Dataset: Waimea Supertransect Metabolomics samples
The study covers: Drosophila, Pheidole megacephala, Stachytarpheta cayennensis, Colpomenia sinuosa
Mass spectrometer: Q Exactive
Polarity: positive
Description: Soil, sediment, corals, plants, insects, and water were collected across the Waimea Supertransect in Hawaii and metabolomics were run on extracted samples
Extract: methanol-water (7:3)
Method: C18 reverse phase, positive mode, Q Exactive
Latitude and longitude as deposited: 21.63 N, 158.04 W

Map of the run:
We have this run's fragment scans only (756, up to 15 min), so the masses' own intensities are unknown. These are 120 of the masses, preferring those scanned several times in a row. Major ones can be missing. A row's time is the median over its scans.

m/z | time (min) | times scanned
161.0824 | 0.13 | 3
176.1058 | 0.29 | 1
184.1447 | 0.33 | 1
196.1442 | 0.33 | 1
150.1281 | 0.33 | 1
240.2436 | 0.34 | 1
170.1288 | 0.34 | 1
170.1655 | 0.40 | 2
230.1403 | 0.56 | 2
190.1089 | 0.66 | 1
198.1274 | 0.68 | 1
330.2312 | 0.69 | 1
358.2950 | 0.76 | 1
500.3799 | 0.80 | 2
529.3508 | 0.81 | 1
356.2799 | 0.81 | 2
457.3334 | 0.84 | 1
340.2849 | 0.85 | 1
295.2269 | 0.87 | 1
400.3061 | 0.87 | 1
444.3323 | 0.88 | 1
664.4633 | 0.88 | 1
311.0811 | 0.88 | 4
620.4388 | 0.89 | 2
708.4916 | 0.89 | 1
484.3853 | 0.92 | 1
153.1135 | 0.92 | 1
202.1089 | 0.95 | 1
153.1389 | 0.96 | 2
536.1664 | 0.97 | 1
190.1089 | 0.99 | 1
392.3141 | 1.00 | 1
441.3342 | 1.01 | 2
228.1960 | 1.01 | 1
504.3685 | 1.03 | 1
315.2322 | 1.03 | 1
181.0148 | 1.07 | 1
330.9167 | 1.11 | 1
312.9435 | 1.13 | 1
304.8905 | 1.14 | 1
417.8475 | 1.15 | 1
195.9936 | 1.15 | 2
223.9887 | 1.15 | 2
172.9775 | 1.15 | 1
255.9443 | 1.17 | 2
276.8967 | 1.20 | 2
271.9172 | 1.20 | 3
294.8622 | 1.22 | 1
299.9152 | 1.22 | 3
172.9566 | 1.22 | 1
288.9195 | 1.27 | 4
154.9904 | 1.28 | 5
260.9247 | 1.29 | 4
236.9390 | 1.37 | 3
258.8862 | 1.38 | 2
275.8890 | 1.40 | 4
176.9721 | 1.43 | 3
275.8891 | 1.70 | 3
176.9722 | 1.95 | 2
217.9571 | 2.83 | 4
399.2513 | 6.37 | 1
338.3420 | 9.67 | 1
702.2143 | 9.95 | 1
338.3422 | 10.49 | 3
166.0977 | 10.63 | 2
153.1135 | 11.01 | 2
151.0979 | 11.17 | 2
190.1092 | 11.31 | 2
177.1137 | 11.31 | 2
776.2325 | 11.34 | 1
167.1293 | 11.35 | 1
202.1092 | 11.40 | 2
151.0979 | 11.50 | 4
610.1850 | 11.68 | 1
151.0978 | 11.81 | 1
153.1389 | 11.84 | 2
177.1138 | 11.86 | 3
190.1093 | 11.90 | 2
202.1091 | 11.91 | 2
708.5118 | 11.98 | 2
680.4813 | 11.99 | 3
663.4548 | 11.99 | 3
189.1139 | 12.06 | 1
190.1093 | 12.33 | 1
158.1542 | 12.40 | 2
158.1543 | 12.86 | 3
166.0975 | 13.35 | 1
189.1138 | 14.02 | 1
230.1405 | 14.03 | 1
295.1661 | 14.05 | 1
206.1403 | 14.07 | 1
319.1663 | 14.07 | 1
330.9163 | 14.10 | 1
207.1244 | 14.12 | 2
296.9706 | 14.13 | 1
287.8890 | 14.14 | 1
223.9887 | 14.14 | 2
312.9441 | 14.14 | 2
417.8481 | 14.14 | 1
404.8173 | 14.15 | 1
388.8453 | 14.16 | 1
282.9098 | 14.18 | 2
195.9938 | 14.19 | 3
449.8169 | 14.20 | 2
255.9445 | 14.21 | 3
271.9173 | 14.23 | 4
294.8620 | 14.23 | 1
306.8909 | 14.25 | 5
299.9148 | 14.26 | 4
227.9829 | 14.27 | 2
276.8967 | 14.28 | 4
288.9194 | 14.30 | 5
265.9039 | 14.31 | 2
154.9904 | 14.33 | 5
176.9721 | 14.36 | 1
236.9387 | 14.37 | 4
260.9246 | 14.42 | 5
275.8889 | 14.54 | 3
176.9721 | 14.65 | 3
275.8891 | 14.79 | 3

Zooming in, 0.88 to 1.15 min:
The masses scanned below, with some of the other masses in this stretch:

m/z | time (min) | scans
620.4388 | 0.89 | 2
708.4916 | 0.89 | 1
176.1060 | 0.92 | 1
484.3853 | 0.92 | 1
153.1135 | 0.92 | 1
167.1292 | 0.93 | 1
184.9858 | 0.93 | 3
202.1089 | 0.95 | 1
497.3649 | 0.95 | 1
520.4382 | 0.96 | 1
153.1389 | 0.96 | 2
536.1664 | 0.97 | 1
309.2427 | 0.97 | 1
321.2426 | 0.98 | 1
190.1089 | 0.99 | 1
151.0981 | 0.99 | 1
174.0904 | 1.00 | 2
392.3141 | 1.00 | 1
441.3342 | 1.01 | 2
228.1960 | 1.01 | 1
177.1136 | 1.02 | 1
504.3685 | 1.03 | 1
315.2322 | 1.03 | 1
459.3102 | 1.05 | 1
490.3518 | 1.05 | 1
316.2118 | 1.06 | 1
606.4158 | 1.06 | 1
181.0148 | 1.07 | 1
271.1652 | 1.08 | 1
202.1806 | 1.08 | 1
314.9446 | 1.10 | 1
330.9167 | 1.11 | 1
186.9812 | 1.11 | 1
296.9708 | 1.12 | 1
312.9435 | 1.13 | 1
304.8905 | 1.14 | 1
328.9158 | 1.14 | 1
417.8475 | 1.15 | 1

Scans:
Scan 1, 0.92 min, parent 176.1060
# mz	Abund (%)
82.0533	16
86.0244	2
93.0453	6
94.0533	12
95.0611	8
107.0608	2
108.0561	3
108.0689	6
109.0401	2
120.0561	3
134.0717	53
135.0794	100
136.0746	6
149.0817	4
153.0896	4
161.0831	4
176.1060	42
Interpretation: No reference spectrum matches. No formula scored well.

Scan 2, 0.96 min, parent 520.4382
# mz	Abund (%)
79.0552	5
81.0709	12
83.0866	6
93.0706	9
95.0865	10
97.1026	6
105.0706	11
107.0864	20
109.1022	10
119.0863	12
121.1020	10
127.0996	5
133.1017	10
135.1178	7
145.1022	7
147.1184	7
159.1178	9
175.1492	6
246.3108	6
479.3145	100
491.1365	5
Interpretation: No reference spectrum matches. No formula scored well.

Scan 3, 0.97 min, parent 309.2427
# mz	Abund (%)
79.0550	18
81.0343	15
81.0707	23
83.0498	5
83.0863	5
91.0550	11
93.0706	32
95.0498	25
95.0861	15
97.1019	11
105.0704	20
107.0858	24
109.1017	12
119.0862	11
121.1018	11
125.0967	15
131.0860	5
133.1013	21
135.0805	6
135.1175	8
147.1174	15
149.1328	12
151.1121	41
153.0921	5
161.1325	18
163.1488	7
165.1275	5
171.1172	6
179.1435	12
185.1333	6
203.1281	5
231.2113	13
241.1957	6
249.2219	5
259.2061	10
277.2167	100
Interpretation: Probably FA 18:3;O methyl ester, C19H32O3, as [M+H]+.
Peaks:
m/z 277.2167 C18H29O2+ (loss of CH4O)
m/z 259.2061 C18H27O+
m/z 249.2219 C17H29O+ (loss of C2H4O2)
m/z 241.1957 C18H25+
m/z 231.2113 C17H27+ (loss of C2H6O3)
m/z 179.1435 C12H19O+
m/z 165.1275 C11H17O+
m/z 163.1488 C12H19+
m/z 161.1325 C12H17+
m/z 153.0921 C9H13O2+
m/z 151.1121 C10H15O+
m/z 149.1328 C11H17+
m/z 147.1174 C11H15+
m/z 135.1175 C10H15+
m/z 135.0805 C9H11O+
m/z 133.1013 C10H13+
m/z 131.0860 C10H11+
m/z 125.0967 C8H13O+
m/z 121.1018 C9H13+
m/z 119.0862 C9H11+
m/z 109.1017 C8H13+
m/z 107.0858 C8H11+
m/z 105.0704 C8H9+
m/z 97.1019 C7H13+
m/z 95.0861 C7H11+
m/z 95.0498 C6H7O+
m/z 93.0706 C7H9+
m/z 91.0550 C7H7+
m/z 83.0863 C6H11+
m/z 83.0498 C5H7O+
m/z 81.0707 C6H9+
m/z 81.0343 C5H5O+
m/z 79.0550 C6H7+

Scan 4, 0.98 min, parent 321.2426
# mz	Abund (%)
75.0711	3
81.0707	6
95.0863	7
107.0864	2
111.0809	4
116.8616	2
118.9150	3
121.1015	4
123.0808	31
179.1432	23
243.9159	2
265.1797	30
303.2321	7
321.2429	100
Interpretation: C20H33O3+; most likely C20H32O3 as [M+H]+. No structure assigned. A better scan would help confirm this.
Peaks:
m/z 321.2429 precursor
m/z 179.1432 C12H19O+
m/z 123.0808 C8H11O+
m/z 121.1015 C9H13+
m/z 111.0809 C7H11O+
m/z 107.0864 C8H11+
m/z 95.0863 C7H11+
m/z 81.0707 C6H9+

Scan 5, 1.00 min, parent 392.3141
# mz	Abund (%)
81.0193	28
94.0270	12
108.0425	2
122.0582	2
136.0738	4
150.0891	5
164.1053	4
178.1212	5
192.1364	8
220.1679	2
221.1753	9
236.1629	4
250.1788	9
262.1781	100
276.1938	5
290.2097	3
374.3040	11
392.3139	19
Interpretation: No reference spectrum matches. Ranked ion formulas (unconfirmed): C22H43NNaO3+ 0.18. Mass differences fit H2O to 374.3040.

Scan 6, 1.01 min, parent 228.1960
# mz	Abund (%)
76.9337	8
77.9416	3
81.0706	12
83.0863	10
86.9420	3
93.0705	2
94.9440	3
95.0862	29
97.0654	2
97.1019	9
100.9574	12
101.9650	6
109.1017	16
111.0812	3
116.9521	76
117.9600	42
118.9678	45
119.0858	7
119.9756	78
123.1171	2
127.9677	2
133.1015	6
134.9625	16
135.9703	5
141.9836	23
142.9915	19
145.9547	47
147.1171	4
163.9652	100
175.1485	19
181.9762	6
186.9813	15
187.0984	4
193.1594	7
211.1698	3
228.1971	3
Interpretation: Tentative composition C13H26NO2+. Much of the strong signal is not assigned to this ion.

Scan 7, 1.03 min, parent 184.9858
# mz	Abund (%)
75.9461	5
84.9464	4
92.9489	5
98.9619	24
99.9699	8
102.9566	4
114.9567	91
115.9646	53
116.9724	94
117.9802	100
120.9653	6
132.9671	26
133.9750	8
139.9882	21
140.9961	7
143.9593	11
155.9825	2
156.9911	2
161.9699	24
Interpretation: Likely inorganic or metal-containing ion.

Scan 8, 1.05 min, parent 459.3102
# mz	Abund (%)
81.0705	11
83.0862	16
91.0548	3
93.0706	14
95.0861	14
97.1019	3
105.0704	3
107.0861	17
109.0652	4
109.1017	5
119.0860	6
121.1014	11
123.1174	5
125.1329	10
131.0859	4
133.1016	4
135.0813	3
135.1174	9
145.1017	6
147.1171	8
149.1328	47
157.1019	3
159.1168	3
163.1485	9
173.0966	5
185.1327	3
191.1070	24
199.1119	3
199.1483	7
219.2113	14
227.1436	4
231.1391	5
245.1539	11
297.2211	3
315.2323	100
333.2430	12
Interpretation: [M+H]+ of C28H42O5; a weak lead is Chaxine B, CC(C)C(C)C=CC(C)C1CCC2C(=CC(=O)OC3(C)CCC(O)CC3=O)C(=O)CCC21C or something close to it.
Ranked candidates for C28H42O5 [M+H]+:
0.23 Chaxine B, CC(C)C(C)C=CC(C)C1CCC2C(=CC(=O)OC3(C)CCC(O)CC3=O)C(=O)CCC21C
0.16 CC(C)C(C)C=CC(C)C1CCC2C(=CC(=O)OC3CCC(C)(O)C(=O)C3)C(=O)CCC21C
0.61 something else
Peaks:
m/z 333.2430 C21H33O3+
m/z 315.2323 C21H31O2+
m/z 245.1539 C16H21O2+
m/z 231.1391 C15H19O2+
m/z 227.1436 C16H19O+
m/z 219.2113 C16H27+
m/z 199.1483 C15H19+
m/z 191.1070 C12H15O2+
m/z 173.0966 C12H13O+
m/z 163.1485 C12H19+
m/z 149.1328 C11H17+
m/z 147.1171 C11H15+
m/z 145.1017 C11H13+
m/z 135.1174 C10H15+
m/z 131.0859 C10H11+
m/z 125.1329 C9H17+
m/z 123.1174 C9H15+
m/z 121.1014 C9H13+
m/z 119.0860 C9H11+
m/z 109.1017 C8H13+
m/z 107.0861 C8H11+
m/z 95.0861 C7H11+
m/z 93.0706 C7H9+
m/z 83.0862 C6H11+
m/z 81.0705 C6H9+

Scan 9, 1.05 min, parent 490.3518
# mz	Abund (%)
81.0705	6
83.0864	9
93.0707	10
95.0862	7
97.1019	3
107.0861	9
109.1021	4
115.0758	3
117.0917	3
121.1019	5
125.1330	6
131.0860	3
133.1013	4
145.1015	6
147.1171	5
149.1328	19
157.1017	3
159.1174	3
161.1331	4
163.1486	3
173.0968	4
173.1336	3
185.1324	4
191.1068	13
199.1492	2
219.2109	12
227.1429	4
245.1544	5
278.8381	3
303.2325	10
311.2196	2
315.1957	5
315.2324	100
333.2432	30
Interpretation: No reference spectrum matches. Ranked ion formulas (unconfirmed): C29H48NO5+ 0.19.

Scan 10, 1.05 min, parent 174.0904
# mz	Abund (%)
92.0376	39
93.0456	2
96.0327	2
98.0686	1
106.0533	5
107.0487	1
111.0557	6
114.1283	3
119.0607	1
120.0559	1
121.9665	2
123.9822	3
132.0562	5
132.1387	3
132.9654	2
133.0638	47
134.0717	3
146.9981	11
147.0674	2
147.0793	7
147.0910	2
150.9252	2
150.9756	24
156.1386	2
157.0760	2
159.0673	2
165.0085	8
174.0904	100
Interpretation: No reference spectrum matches. No formula scored well. Mass differences fit HCN to 147.0793.

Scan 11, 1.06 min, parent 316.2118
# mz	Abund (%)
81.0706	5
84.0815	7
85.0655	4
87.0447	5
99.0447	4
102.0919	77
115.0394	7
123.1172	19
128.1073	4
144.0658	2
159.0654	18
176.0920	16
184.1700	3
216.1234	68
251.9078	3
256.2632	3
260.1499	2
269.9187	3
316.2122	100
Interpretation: Tentatively COC(=O)CCC(=O)OCCN1C(C)(C)CC(O)CC1(C)C (C16H29NO5, [M+H]+).
Ranked candidates for C16H29NO5 [M+H]+:
0.63 COC(=O)CCC(=O)OCCN1C(C)(C)CC(O)CC1(C)C
0.06 C=C(CC(=O)OC)OOCCN1C(C)(C)CC(O)CC1(C)C
0.03 COC(=O)CCC(=O)OCCN1C(C)(C)CCC(O)C1(C)C
0.28 something else
Peaks:
m/z 316.2122 precursor
m/z 216.1234 C10H18NO4+
m/z 176.0920 C7H14NO4+
m/z 159.0654 C7H11O4+
m/z 128.1073 C7H14NO+
m/z 123.1172 C9H15+
m/z 115.0394 C5H7O3+
m/z 102.0919 C5H12NO+
m/z 99.0447 C5H7O2+
m/z 87.0447 C4H7O2+
m/z 85.0655 C5H9O+
m/z 84.0815 C5H10N+
m/z 81.0706 C6H9+

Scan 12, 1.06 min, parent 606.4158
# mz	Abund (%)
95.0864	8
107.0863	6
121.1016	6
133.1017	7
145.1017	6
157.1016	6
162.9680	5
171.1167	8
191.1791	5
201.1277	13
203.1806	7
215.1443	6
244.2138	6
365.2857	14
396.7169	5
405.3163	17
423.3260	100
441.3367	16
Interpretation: Tentative composition C38H56NO5+.

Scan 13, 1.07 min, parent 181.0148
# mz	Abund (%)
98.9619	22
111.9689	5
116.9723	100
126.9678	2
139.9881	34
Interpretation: Likely inorganic or metal-containing ion.

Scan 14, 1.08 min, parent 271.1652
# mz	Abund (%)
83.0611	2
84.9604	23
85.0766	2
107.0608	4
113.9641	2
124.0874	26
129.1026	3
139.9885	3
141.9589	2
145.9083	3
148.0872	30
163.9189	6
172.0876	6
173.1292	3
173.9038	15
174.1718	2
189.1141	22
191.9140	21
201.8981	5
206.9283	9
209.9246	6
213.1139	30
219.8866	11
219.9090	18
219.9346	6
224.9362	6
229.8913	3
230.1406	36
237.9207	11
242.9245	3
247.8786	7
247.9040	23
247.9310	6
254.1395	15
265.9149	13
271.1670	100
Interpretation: Tentative composition C13H23N2O4+. This ion alone may not settle the call.

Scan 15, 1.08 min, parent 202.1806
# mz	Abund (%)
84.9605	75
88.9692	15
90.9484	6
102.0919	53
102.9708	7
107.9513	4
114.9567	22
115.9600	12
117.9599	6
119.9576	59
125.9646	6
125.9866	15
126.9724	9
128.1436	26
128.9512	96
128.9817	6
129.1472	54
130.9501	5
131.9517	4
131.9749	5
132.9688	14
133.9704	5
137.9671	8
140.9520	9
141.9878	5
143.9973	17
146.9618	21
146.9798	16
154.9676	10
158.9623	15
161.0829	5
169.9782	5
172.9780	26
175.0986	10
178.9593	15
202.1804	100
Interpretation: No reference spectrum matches. No formula scored well.

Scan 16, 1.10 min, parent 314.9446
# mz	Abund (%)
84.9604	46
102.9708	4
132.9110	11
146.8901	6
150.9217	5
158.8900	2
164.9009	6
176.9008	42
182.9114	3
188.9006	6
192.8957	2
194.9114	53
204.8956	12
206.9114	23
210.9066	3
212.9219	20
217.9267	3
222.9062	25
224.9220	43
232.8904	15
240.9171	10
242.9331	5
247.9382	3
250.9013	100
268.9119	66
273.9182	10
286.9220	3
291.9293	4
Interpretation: Likely inorganic or metal-containing ion.

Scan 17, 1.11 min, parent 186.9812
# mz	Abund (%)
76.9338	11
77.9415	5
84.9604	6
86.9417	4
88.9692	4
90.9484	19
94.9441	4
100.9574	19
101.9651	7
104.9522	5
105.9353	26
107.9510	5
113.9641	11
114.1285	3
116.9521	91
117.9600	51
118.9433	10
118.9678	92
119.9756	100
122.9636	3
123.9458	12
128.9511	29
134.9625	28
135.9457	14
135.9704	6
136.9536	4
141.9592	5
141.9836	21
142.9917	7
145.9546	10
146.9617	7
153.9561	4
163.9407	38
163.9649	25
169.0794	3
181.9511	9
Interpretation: Likely inorganic or metal-containing ion.

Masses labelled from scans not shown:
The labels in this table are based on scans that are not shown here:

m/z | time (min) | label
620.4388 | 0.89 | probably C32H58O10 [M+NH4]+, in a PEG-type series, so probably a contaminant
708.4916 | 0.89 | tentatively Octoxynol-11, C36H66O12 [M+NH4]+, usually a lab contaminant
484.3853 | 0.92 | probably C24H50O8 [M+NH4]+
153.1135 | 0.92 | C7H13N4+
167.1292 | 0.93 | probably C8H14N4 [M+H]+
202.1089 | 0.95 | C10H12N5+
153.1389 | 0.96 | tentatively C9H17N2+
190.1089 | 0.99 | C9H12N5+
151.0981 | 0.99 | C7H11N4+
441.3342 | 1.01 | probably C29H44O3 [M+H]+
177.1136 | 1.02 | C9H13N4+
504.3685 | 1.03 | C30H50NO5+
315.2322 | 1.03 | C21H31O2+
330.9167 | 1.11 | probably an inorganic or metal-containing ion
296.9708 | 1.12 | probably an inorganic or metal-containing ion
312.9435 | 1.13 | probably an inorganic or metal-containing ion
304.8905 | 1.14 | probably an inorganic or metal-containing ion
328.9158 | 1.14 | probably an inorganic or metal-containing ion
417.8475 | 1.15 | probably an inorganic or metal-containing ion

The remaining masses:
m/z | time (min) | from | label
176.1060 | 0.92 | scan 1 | unknown
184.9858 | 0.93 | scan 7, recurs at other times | probably an inorganic or metal-containing ion (perhaps background, or a peak's tail)
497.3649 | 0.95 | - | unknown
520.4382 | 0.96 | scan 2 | unknown
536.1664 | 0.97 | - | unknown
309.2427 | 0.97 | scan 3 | likely FA 18:3;O methyl ester, C19H32O3 [M+H]+
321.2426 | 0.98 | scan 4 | probably C20H32O3 [M+H]+
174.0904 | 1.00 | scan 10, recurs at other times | unknown (perhaps background, or a peak's tail)
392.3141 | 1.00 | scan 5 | unknown
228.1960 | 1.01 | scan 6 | tentatively C13H26NO2+ (the spectrum may be mixed)
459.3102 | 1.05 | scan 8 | tentatively Chaxine B or an isomer, C28H42O5 [M+H]+
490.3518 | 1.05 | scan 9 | unknown
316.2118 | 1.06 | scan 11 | tentatively COC(=O)CCC(=O)OCCN1C(C)(C)CC(O)CC1(C)C, C16H29NO5 [M+H]+, usually a lab contaminant
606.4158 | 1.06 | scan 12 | tentatively C38H56NO5+
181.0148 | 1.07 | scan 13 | probably an inorganic or metal-containing ion
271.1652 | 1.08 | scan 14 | tentatively C13H23N2O4+
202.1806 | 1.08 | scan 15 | unknown
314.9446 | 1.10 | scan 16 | probably an inorganic or metal-containing ion
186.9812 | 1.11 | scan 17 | probably an inorganic or metal-containing ion